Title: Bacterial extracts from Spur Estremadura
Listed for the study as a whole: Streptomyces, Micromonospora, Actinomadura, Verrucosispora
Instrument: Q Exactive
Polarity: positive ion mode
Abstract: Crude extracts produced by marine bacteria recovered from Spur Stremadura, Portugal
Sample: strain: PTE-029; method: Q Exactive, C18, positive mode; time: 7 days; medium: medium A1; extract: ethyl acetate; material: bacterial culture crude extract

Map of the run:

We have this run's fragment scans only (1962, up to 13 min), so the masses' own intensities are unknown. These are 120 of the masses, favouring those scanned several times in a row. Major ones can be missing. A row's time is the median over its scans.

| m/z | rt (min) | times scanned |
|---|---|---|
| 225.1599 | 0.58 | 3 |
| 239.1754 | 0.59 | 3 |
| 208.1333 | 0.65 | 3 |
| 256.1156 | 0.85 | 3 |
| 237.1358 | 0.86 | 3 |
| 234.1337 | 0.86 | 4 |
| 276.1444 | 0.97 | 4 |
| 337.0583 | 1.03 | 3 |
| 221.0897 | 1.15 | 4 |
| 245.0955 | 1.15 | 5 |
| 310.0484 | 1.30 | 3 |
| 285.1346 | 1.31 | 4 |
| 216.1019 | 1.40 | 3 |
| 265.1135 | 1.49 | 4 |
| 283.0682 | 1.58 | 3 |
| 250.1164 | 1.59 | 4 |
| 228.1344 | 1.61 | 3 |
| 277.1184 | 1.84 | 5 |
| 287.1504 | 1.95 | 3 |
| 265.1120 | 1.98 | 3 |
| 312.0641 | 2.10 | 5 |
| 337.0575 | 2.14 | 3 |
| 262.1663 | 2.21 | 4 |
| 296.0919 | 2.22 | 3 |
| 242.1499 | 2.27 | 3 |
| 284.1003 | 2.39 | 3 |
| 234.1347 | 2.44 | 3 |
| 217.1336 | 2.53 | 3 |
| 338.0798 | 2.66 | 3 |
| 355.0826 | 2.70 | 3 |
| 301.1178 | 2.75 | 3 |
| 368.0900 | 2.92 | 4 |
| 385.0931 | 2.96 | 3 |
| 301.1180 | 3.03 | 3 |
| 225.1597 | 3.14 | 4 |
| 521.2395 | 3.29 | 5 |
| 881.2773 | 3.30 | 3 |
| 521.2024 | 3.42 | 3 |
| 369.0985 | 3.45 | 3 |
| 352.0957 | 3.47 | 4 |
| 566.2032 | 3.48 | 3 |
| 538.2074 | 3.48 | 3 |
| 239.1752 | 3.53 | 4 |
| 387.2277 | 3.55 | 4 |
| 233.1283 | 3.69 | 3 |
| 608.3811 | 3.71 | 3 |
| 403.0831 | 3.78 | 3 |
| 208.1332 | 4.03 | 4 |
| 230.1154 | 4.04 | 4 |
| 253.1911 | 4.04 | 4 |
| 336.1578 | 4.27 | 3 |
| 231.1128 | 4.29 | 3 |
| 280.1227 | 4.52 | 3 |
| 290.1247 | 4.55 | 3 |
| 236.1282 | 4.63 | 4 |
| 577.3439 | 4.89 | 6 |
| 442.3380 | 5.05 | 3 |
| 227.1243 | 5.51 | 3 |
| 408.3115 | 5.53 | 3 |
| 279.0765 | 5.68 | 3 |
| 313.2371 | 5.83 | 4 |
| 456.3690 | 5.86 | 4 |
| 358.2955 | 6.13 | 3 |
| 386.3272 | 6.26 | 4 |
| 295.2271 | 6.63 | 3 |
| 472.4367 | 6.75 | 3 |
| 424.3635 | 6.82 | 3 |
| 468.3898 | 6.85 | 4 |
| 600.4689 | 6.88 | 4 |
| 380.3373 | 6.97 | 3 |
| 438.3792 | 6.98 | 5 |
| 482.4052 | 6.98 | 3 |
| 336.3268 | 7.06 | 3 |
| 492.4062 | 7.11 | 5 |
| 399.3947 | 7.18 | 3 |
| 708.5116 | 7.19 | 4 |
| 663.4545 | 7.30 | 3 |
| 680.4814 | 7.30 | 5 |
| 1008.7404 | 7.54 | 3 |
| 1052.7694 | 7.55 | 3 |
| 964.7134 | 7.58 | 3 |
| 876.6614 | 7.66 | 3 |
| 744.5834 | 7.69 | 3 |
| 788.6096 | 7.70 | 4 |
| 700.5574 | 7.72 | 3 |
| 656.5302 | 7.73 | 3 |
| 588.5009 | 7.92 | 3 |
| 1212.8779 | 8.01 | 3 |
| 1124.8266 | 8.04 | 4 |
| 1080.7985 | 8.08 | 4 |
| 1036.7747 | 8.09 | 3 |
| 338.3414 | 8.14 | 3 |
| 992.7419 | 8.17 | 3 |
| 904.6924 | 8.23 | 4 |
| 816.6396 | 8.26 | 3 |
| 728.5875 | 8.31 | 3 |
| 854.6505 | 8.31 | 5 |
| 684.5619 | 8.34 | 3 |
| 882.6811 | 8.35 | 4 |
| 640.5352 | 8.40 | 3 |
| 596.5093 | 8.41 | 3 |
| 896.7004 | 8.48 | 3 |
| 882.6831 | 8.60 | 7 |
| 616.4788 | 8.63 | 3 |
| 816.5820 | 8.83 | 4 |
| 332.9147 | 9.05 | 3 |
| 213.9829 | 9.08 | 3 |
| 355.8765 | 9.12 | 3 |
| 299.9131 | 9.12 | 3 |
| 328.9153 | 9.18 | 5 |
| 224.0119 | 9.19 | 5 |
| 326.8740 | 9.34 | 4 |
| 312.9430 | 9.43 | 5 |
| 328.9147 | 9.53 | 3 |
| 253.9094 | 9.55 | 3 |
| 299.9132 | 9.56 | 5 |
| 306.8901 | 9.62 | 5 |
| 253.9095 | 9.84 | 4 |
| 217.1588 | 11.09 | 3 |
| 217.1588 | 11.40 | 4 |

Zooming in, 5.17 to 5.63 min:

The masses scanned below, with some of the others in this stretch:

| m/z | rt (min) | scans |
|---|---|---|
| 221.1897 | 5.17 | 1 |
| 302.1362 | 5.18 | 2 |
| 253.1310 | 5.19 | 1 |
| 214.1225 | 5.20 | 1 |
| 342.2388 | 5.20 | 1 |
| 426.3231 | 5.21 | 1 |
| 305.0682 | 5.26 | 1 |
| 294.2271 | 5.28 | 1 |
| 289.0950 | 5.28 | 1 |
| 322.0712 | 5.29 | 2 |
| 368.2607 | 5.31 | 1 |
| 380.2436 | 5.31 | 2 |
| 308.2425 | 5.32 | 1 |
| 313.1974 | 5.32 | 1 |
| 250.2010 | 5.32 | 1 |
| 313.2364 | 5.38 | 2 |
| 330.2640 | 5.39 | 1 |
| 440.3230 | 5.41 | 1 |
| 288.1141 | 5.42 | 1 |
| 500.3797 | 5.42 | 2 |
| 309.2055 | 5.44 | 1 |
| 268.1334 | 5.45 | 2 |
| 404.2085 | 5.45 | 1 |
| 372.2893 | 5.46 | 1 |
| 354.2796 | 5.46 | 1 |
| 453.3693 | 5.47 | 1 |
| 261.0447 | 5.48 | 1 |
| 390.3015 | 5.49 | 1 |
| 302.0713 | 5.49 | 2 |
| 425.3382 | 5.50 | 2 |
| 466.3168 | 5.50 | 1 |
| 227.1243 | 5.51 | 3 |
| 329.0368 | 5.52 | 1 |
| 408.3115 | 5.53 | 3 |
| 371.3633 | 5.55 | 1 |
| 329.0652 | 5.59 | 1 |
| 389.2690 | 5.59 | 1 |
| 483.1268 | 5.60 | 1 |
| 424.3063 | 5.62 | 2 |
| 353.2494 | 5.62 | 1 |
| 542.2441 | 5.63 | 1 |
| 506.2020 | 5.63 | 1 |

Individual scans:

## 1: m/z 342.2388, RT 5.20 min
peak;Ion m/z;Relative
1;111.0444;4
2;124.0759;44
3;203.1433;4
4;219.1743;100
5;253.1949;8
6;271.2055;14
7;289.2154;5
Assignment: Ranked ion formulas (unconfirmed): C17H32N3O4+, score 0.55. Top candidate: [M+H]+ of C17H31N3O4. Assuming C17H32N3O4+: fragments: 219.1743 C15H23O+, 203.1433 C14H19O+, 124.0759 C7H10NO+, 111.0444 C6H7O2+.

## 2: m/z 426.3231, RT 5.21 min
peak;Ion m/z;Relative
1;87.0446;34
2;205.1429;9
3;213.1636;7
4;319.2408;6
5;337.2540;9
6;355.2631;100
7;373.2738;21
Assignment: Tentatively Muricholic acid, CC(CCC(=O)O)C1CCC2C3C(O)C(O)C4CC(O)CCC4(C)C3CCC12C (C24H40O5, [M+NH4]+). Likely class: Steroids and steroid derivatives.
Chance of each structure for C24H40O5 [M+NH4]+: Muricholic acid, CC(CCC(=O)O)C1CCC2C3C(O)C(O)C4CC(O)CCC4(C)C3CCC12C: 0.69 | CC(CCC(=O)O)C1CCC2C3C(O)CC4CC(O)CCC4(C)C3C(O)CC12C: 0.05 | not listed: 0.26
Annotated peaks: 87.0446 = C4H7O2+ | 205.1429 = C10H21O4+ | 213.1636 = C16H21+ | 337.2540 = C24H33O+ | 355.2631 = C24H35O2+ | 373.2738 = C24H37O3+ (2 H2O + NH3 lost)

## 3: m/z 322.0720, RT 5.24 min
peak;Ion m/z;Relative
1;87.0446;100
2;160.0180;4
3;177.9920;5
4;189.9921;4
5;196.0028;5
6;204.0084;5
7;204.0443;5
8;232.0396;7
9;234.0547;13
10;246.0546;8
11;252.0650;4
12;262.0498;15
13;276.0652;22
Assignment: Mass differences fit C2H4O2 to 262.0498. Ranked ion formulas (unconfirmed): C18H12NO5+, score 0.64; C10H16N3O7S+, score 0.16. Top candidate: [M+H]+ of C18H11NO5. Assuming C18H12NO5+: fragment formulas: 276.0652 C17H10NO3+, 252.0650 C15H10NO3+, 234.0547 C15H8NO2+.

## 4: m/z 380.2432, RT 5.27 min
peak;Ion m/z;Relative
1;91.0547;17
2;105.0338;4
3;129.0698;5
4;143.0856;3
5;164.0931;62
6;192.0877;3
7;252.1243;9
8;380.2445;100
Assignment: Small ions: 129.0698 C10H9+, 91.0547 C7H7+.

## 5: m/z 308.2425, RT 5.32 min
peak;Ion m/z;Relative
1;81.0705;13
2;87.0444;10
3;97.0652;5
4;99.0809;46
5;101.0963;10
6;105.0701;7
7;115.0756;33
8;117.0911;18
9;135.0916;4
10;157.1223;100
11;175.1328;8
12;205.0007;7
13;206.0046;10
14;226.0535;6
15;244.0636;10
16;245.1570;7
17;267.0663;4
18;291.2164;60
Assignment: C15H34NO5+; most likely C15H30O5 as [M+NH4]+. No structure assigned.
Annotated peaks: 81.0705 = C6H9+ | 87.0444 = C4H7O2+ | 97.0652 = C6H9O+ | 99.0809 = C6H11O+ | 101.0963 = C6H13O+ | 105.0701 = C8H9+ | 115.0756 = C6H11O2+ | 117.0911 = C6H13O2+ (C9H21NO3 lost) | 157.1223 = C9H17O2+ | 175.1328 = C9H19O3+ (C6H15NO2 lost) | 291.2164 = C15H31O5+ (NH3 lost)

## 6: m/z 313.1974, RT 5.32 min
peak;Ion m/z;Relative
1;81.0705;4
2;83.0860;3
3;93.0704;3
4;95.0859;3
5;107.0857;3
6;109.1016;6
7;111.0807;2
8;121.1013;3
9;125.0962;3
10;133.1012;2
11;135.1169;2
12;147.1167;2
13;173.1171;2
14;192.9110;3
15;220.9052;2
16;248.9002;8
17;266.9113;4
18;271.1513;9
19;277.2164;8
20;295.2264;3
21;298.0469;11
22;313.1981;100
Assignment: Appears at about the same time as scan 5, and together they fit one molecule, C15H30O5, as [M+NH4]+ there and [M+Na]+ here. That would make the ion C15H30NaO5+.
Annotated peaks: 81.0705 = C6H9+ | 83.0860 = C6H11+ | 93.0704 = C7H9+ | 95.0859 = C7H11+ | 107.0857 = C8H11+ | 109.1016 = C8H13+ | 111.0807 = C7H11O+ | 121.1013 = C9H13+ | 125.0962 = C8H13O+ | 133.1012 = C10H13+ | 135.1169 = C10H15+ | 147.1167 = C11H15+ | 173.1171 = C9H17O3+ (C6H13NaO2 lost) | 271.1513 = C12H24NaO5+ (C3H6 lost) | 313.1981 = precursor

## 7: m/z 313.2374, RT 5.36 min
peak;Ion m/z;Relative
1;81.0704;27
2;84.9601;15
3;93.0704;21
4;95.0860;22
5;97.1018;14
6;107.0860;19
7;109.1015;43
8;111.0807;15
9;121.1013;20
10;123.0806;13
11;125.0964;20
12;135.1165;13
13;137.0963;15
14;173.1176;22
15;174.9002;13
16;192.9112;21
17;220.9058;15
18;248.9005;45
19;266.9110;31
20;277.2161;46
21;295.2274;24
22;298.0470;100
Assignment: Composition C18H33O4+; not identified further. A better scan would help confirm this.
Annotated peaks: 81.0704 = C6H9+ | 93.0704 = C7H9+ | 95.0860 = C7H11+ | 97.1018 = C7H13+ | 107.0860 = C8H11+ | 109.1015 = C8H13+ | 111.0807 = C7H11O+ | 121.1013 = C9H13+ (C9H20O4 lost) | 123.0806 = C8H11O+ (C10H22O3 lost) | 125.0964 = C8H13O+ (C10H20O3 lost) | 135.1165 = C10H15+ (C8H18O4 lost) | 137.0963 = C9H13O+ (C9H20O3 lost) | 173.1176 = C9H17O3+ (C9H16O lost) | 277.2161 = C18H29O2+ (2 H2O lost) | 295.2274 = C18H31O3+ (H2O lost)

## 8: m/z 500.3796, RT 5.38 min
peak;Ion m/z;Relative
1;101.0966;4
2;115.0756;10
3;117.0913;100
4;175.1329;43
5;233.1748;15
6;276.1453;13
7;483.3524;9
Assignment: Likely PPG (8), CC(O)COC(C)COC(C)COC(C)COC(C)COC(C)COC(C)COC(C)CO (C24H50O9, [M+NH4]+). Likely class: Organooxygen compounds.
Chance of each structure for C24H50O9 [M+NH4]+: PPG (8), CC(O)COC(C)COC(C)COC(C)COC(C)COC(C)COC(C)COC(C)CO: 0.77 | OCCCOCCCOCCCOCCCOCCCOCCCOCCCOCCCO: 0.05 | CC(O)COC(C)COC(C)COC(C)COCC(C)OCC(C)OCC(C)OCC(C)O: 0.04 | not listed: 0.14
Annotated peaks: 101.0966 = C6H13O+ | 115.0756 = C6H11O2+ | 117.0913 = C6H13O2+ | 175.1329 = C9H19O3+ | 233.1748 = C12H25O4+ | 483.3524 = C24H51O9+ (NH3 lost)

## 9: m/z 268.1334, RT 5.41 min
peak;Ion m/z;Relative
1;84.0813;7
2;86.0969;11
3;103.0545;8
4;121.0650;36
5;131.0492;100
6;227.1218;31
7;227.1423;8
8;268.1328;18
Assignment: Tentatively N-trans-cinnamoyltyramine, O=C(C=Cc1ccccc1)NCCc1ccc(O)cc1 (C17H17NO2, [M+H]+).
Chance of each structure for C17H17NO2 [M+H]+: N-trans-cinnamoyltyramine, O=C(C=Cc1ccccc1)NCCc1ccc(O)cc1: 0.70 | not listed: 0.30
Annotated peaks: 84.0813 = C5H10N+ (C12H8O2 lost) | 86.0969 = C5H12N+ (C12H6O2 lost) | 103.0545 = C8H7+ (C9H11NO2 lost) | 121.0650 = C8H9O+ (C9H9NO lost) | 131.0492 = C9H7O+ (C8H11NO lost) | 268.1328 = precursor

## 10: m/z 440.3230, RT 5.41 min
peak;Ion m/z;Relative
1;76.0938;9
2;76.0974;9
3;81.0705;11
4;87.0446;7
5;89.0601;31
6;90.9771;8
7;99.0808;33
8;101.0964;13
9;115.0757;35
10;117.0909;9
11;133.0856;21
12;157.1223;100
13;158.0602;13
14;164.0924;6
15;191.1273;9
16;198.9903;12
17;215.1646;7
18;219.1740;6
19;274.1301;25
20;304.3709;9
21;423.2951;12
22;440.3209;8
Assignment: C21H46NO8+; most likely C21H42O8 as [M+NH4]+. No structure assigned.
Chance of each structure for C21H42O8 [M+NH4]+: C=CCOCC(C)OCC(C)OCC(C)OCC(C)OCCOCCOCCO (in silico): 0.20 | not listed: 0.80
Annotated peaks: 81.0705 = C6H9+ | 87.0446 = C4H7O2+ | 89.0601 = C4H9O2+ | 99.0808 = C6H11O+ | 101.0964 = C6H13O+ | 115.0757 = C6H11O2+ | 117.0909 = C6H13O2+ | 133.0856 = C6H13O3+ | 157.1223 = C9H17O2+ | 158.0602 = C10H8NO+ | 164.0924 = C6H14NO4+ | 191.1273 = C9H19O4+ | 215.1646 = C12H23O3+ | 219.1740 = C15H23O+ | 423.2951 = C21H43O8+ (NH3 lost) | 440.3209 = precursor

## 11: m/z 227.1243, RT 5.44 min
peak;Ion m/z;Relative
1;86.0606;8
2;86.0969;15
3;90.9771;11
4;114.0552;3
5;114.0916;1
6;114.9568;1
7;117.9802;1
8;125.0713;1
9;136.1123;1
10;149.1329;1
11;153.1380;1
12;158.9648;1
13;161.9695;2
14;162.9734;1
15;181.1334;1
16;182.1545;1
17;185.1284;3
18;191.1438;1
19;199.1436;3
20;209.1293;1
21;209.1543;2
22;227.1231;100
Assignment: Small ions: 153.1380 C9H17N2+.

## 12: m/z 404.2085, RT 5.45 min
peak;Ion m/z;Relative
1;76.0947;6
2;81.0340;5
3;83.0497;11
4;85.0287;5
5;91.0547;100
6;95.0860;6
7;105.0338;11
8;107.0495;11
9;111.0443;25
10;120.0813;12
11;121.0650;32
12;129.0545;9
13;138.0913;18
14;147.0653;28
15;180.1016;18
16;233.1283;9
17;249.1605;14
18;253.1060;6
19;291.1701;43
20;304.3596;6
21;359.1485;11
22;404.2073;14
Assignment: Best ion formula, uncertain: C22H30NO6+.
Annotated peaks: 81.0340 = C5H5O+ | 83.0497 = C5H7O+ | 85.0287 = C4H5O2+ | 91.0547 = C7H7+ | 95.0860 = C7H11+ | 105.0338 = C7H5O+ | 107.0495 = C7H7O+ | 111.0443 = C6H7O2+ | 121.0650 = C8H9O+ | 129.0545 = C6H9O3+ | 147.0653 = C6H11O4+ | 180.1016 = C10H14NO2+ | 253.1060 = C13H17O5+ (C9H13NO lost) | 359.1485 = C20H23O6+ (C2H7N lost) | 404.2073 = precursor

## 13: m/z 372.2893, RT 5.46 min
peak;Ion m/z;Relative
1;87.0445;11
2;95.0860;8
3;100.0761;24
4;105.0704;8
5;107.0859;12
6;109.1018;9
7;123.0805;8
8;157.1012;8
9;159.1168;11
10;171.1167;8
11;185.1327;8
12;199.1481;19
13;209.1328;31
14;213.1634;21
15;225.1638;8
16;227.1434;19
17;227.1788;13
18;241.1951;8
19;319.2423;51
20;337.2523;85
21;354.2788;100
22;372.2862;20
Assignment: Composition C24H38NO2+; not identified further.
Annotated peaks: 87.0445 = C4H7O2+ | 95.0860 = C7H11+ | 100.0761 = C5H10NO+ | 105.0704 = C8H9+ | 107.0859 = C8H11+ | 109.1018 = C8H13+ | 123.0805 = C8H11O+ | 157.1012 = C12H13+ | 159.1168 = C12H15+ | 171.1167 = C13H15+ | 185.1327 = C14H17+ (C10H21NO2 lost) | 199.1481 = C15H19+ (C9H19NO2 lost) | 213.1634 = C16H21+ (C8H17NO2 lost) | 225.1638 = C17H21+ (C7H17NO2 lost) | 227.1434 = C16H19O+ (C8H19NO lost) | 227.1788 = C17H23+ (C7H15NO2 lost) | 241.1951 = C18H25+ (C6H13NO2 lost) | 319.2423 = C24H31+ (2 H2O + NH3 lost) | 337.2523 = C24H33O+ (H2O + NH3 lost) | 354.2788 = C24H36NO+ (H2O lost) | 372.2862 = precursor

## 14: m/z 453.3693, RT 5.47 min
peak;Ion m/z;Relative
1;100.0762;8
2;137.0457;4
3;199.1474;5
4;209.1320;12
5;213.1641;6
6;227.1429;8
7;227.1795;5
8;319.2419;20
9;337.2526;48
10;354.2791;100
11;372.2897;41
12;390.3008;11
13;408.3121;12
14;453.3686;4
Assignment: Composition C26H49N2O4+; not identified further. Likely class: Steroids and steroid derivatives.
Annotated peaks: 100.0762 = C5H10NO+ | 199.1474 = C15H19+ | 209.1320 = C16H17+ | 213.1641 = C16H21+ | 227.1429 = C16H19O+ | 227.1795 = C17H23+ | 354.2791 = C24H36NO+ | 372.2897 = C24H38NO2+ | 390.3008 = C24H40NO3+ | 408.3121 = C24H42NO4+ (C2H7N lost) | 453.3686 = precursor

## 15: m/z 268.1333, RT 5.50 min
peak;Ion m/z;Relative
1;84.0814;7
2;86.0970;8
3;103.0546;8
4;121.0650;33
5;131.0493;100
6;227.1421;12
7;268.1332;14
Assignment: Composition C17H18NO2+; not identified further.
Annotated peaks: 84.0814 = C5H10N+ (C12H8O2 lost) | 86.0970 = C5H12N+ (C12H6O2 lost) | 103.0546 = C8H7+ (C9H11NO2 lost) | 121.0650 = C8H9O+ (C9H9NO lost) | 131.0493 = C9H7O+ (C8H11NO lost) | 268.1332 = precursor

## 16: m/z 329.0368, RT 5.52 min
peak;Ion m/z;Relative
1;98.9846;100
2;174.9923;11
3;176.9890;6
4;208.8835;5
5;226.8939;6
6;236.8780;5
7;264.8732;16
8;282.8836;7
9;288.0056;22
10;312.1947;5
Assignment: Ranked ion formulas (unconfirmed): C10H19O6P2S+, score 0.26.

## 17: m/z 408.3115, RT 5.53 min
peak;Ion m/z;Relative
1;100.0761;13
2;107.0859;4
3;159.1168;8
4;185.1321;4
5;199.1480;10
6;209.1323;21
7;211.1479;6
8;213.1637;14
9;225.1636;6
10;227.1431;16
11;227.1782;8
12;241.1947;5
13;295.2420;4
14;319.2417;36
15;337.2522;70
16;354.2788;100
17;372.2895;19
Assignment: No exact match. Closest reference: glycocholic acid, CC(CCC(=O)NCC(=O)O)C1CCC2C3C(O)CC4CC(O)CCC4(C)C3CC(O)C12C ([M+H]+ 466.3163), shifted by -58.0055 (-C2H2O2). That gives C24H41NO4 ([M+H]+). The scaffold is a hypothesis.
Annotated peaks: 100.0761 = C5H10NO+ | 107.0859 = C8H11+ | 159.1168 = C12H15+ | 185.1321 = C14H17+ | 199.1480 = C15H19+ | 209.1323 = C16H17+ | 211.1479 = C16H19+ | 213.1637 = C16H21+ | 295.2420 = C22H31+ | 319.2417 = C24H31+ | 337.2522 = C24H33O+ | 354.2788 = C24H36NO+ (3 H2O lost) | 372.2895 = C24H38NO2+ (2 H2O lost)

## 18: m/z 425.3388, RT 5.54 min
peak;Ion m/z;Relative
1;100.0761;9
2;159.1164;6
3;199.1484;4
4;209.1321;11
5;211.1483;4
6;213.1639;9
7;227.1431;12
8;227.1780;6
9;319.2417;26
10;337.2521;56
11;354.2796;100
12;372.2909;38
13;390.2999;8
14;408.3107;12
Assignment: Appears at about the same time as scan 17, and the two masses fit one molecule, C24H41NO4, as [M+H]+ there and [M+NH4]+ here. Tentatively CC(CCC(N)=O)C1CCC2C3C(O)CC4CC(O)CCC4(C)C3CC(O)C12C (C24H41NO4, [M+NH4]+).
Chance of each structure for C24H41NO4 [M+NH4]+: CC(CCC(N)=O)C1CCC2C3C(O)CC4CC(O)CCC4(C)C3CC(O)C12C: 0.57 | not listed: 0.43
Annotated peaks: 100.0761 = C5H10NO+ | 159.1164 = C12H15+ | 199.1484 = C15H19+ | 209.1321 = C16H17+ | 211.1483 = C16H19+ | 213.1639 = C16H21+ | 227.1431 = C16H19O+ | 354.2796 = C24H36NO+ | 372.2909 = C24H38NO2+ (2 H2O + NH3 lost) | 390.2999 = C24H40NO3+ (H2O + NH3 lost) | 408.3107 = C24H42NO4+ (NH3 lost)

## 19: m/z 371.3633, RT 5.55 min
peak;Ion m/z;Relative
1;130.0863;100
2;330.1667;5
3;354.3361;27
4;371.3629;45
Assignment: C22H47N2O2+; most likely C22H46N2O2 as [M+H]+. No structure assigned.
Annotated peaks: 130.0863 = C6H12NO2+ | 354.3361 = C22H44NO2+ (NH3 lost) | 371.3629 = precursor

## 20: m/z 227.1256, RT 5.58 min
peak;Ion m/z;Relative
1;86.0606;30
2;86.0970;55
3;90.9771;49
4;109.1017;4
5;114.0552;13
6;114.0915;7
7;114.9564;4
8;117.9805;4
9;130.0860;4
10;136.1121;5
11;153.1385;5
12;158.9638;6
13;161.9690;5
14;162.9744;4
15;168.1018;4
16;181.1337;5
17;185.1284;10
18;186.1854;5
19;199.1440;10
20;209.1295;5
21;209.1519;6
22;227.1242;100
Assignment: Small ions: 153.1385 C9H17N2+, 136.1121 C9H14N+, 86.0970 C5H12N+.

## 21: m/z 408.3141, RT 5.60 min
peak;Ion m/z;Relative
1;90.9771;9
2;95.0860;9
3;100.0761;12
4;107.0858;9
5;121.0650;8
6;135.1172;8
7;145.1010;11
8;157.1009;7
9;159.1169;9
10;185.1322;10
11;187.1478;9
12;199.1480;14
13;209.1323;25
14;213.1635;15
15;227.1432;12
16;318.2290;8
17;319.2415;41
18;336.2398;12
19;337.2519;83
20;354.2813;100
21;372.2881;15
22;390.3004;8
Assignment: Appears at about the same time as scan 18, and the two masses fit one molecule, C24H41NO4, as [M+NH4]+ there and [M+H]+ here. The ion is then C24H42NO4+.
Chance of each structure for C24H41NO4 [M+H]+: CC(CCC(N)=O)C1CCC2C3C(O)CC4CC(O)CCC4(C)C3CC(O)C12C: 0.45 | CC(CCC(=O)O)C1CCC2C3C(O)CC4CC(N)CCC4(C)C3CC(O)C12C: 0.05 | not listed: 0.50
Annotated peaks: 95.0860 = C7H11+ | 100.0761 = C5H10NO+ | 107.0858 = C8H11+ | 121.0650 = C8H9O+ | 135.1172 = C10H15+ | 145.1010 = C11H13+ | 157.1009 = C12H13+ | 159.1169 = C12H15+ | 185.1322 = C14H17+ | 187.1478 = C14H19+ | 199.1480 = C15H19+ | 209.1323 = C16H17+ | 213.1635 = C16H21+ | 319.2415 = C24H31+ | 337.2519 = C24H33O+ | 372.2881 = C24H38NO2+ (2 H2O lost) | 390.3004 = C24H40NO3+ (H2O lost)

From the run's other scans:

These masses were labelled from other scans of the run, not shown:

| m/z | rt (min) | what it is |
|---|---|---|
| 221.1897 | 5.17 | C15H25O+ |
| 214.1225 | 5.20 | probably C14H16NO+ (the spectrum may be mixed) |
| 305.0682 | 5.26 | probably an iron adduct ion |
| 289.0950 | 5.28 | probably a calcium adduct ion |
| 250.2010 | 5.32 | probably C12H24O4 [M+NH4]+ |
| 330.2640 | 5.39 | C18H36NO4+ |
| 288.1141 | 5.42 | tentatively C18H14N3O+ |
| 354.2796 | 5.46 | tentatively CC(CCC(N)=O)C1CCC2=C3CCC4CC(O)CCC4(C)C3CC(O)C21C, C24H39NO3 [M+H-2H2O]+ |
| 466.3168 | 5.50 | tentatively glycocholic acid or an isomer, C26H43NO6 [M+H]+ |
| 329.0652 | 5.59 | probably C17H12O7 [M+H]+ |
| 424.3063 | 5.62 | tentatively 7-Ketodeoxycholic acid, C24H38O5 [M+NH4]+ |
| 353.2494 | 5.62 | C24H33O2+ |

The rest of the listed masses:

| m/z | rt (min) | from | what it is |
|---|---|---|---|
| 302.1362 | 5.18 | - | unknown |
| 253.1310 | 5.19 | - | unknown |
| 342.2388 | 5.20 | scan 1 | unknown |
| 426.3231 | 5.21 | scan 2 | tentatively Muricholic acid, C24H40O5 [M+NH4]+ |
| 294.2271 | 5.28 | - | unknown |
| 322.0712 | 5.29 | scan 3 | unknown |
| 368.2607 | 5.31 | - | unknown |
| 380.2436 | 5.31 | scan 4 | unknown |
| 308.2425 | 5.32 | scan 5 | probably C15H30O5 [M+NH4]+ |
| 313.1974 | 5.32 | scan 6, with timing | probably [M+Na]+ of the molecule that gives 308.2425 (C15H30O5) |
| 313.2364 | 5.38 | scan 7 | probably C18H33O4+ |
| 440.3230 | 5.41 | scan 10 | probably C21H42O8 [M+NH4]+ |
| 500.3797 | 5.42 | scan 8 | likely PPG (8), C24H50O9 [M+NH4]+, usually a lab contaminant |
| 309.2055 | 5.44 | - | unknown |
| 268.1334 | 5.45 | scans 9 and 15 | tentatively N-trans-cinnamoyltyramine, C17H17NO2 [M+H]+ |
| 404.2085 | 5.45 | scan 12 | tentatively C22H30NO6+ |
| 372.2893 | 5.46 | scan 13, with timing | probably [M+H-2H2O]+ of the molecule that gives 425.3382 (C24H41NO4) |
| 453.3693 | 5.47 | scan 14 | C26H49N2O4+ |
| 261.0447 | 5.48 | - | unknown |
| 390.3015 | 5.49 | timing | probably [M+H-H2O]+ of the molecule that gives 425.3382 (C24H41NO4) |
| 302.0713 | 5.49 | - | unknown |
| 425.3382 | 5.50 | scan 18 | tentatively CC(CCC(N)=O)C1CCC2C3C(O)CC4CC(O)CCC4(C)C3CC(O)C12C, C24H41NO4 [M+NH4]+ |
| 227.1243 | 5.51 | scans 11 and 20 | unknown |
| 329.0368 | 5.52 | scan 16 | unknown |
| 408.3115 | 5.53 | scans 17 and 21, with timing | probably [M+H]+ of the molecule that gives 425.3382 (C24H41NO4) |
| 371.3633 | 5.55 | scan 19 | probably C22H46N2O2 [M+H]+ |
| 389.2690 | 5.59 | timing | probably [M+H-H2O]+ of the molecule that gives 424.3063 (tentatively 7-Ketodeoxycholic acid) |
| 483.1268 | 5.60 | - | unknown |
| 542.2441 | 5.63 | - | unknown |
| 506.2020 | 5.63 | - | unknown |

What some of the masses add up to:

- At 5.32 min, 2 masses probably come from one molecule, C15H30O5: 308.2425 [M+NH4]+ and 313.1974 [M+Na]+.
- At 5.50 min, 4 masses probably come from one molecule, tentatively CC(CCC(N)=O)C1CCC2C3C(O)CC4CC(O)CCC4(C)C3CC(O)C12C (C24H41NO4): 425.3382 [M+NH4]+, 408.3115 [M+H]+, 390.3015 [M+H-H2O]+ and 372.2893 [M+H-2H2O]+.
- At 5.62 min, 2 masses probably come from one molecule, tentatively 7-Ketodeoxycholic acid (C24H38O5): 424.3063 [M+NH4]+ and 389.2690 [M+H-H2O]+.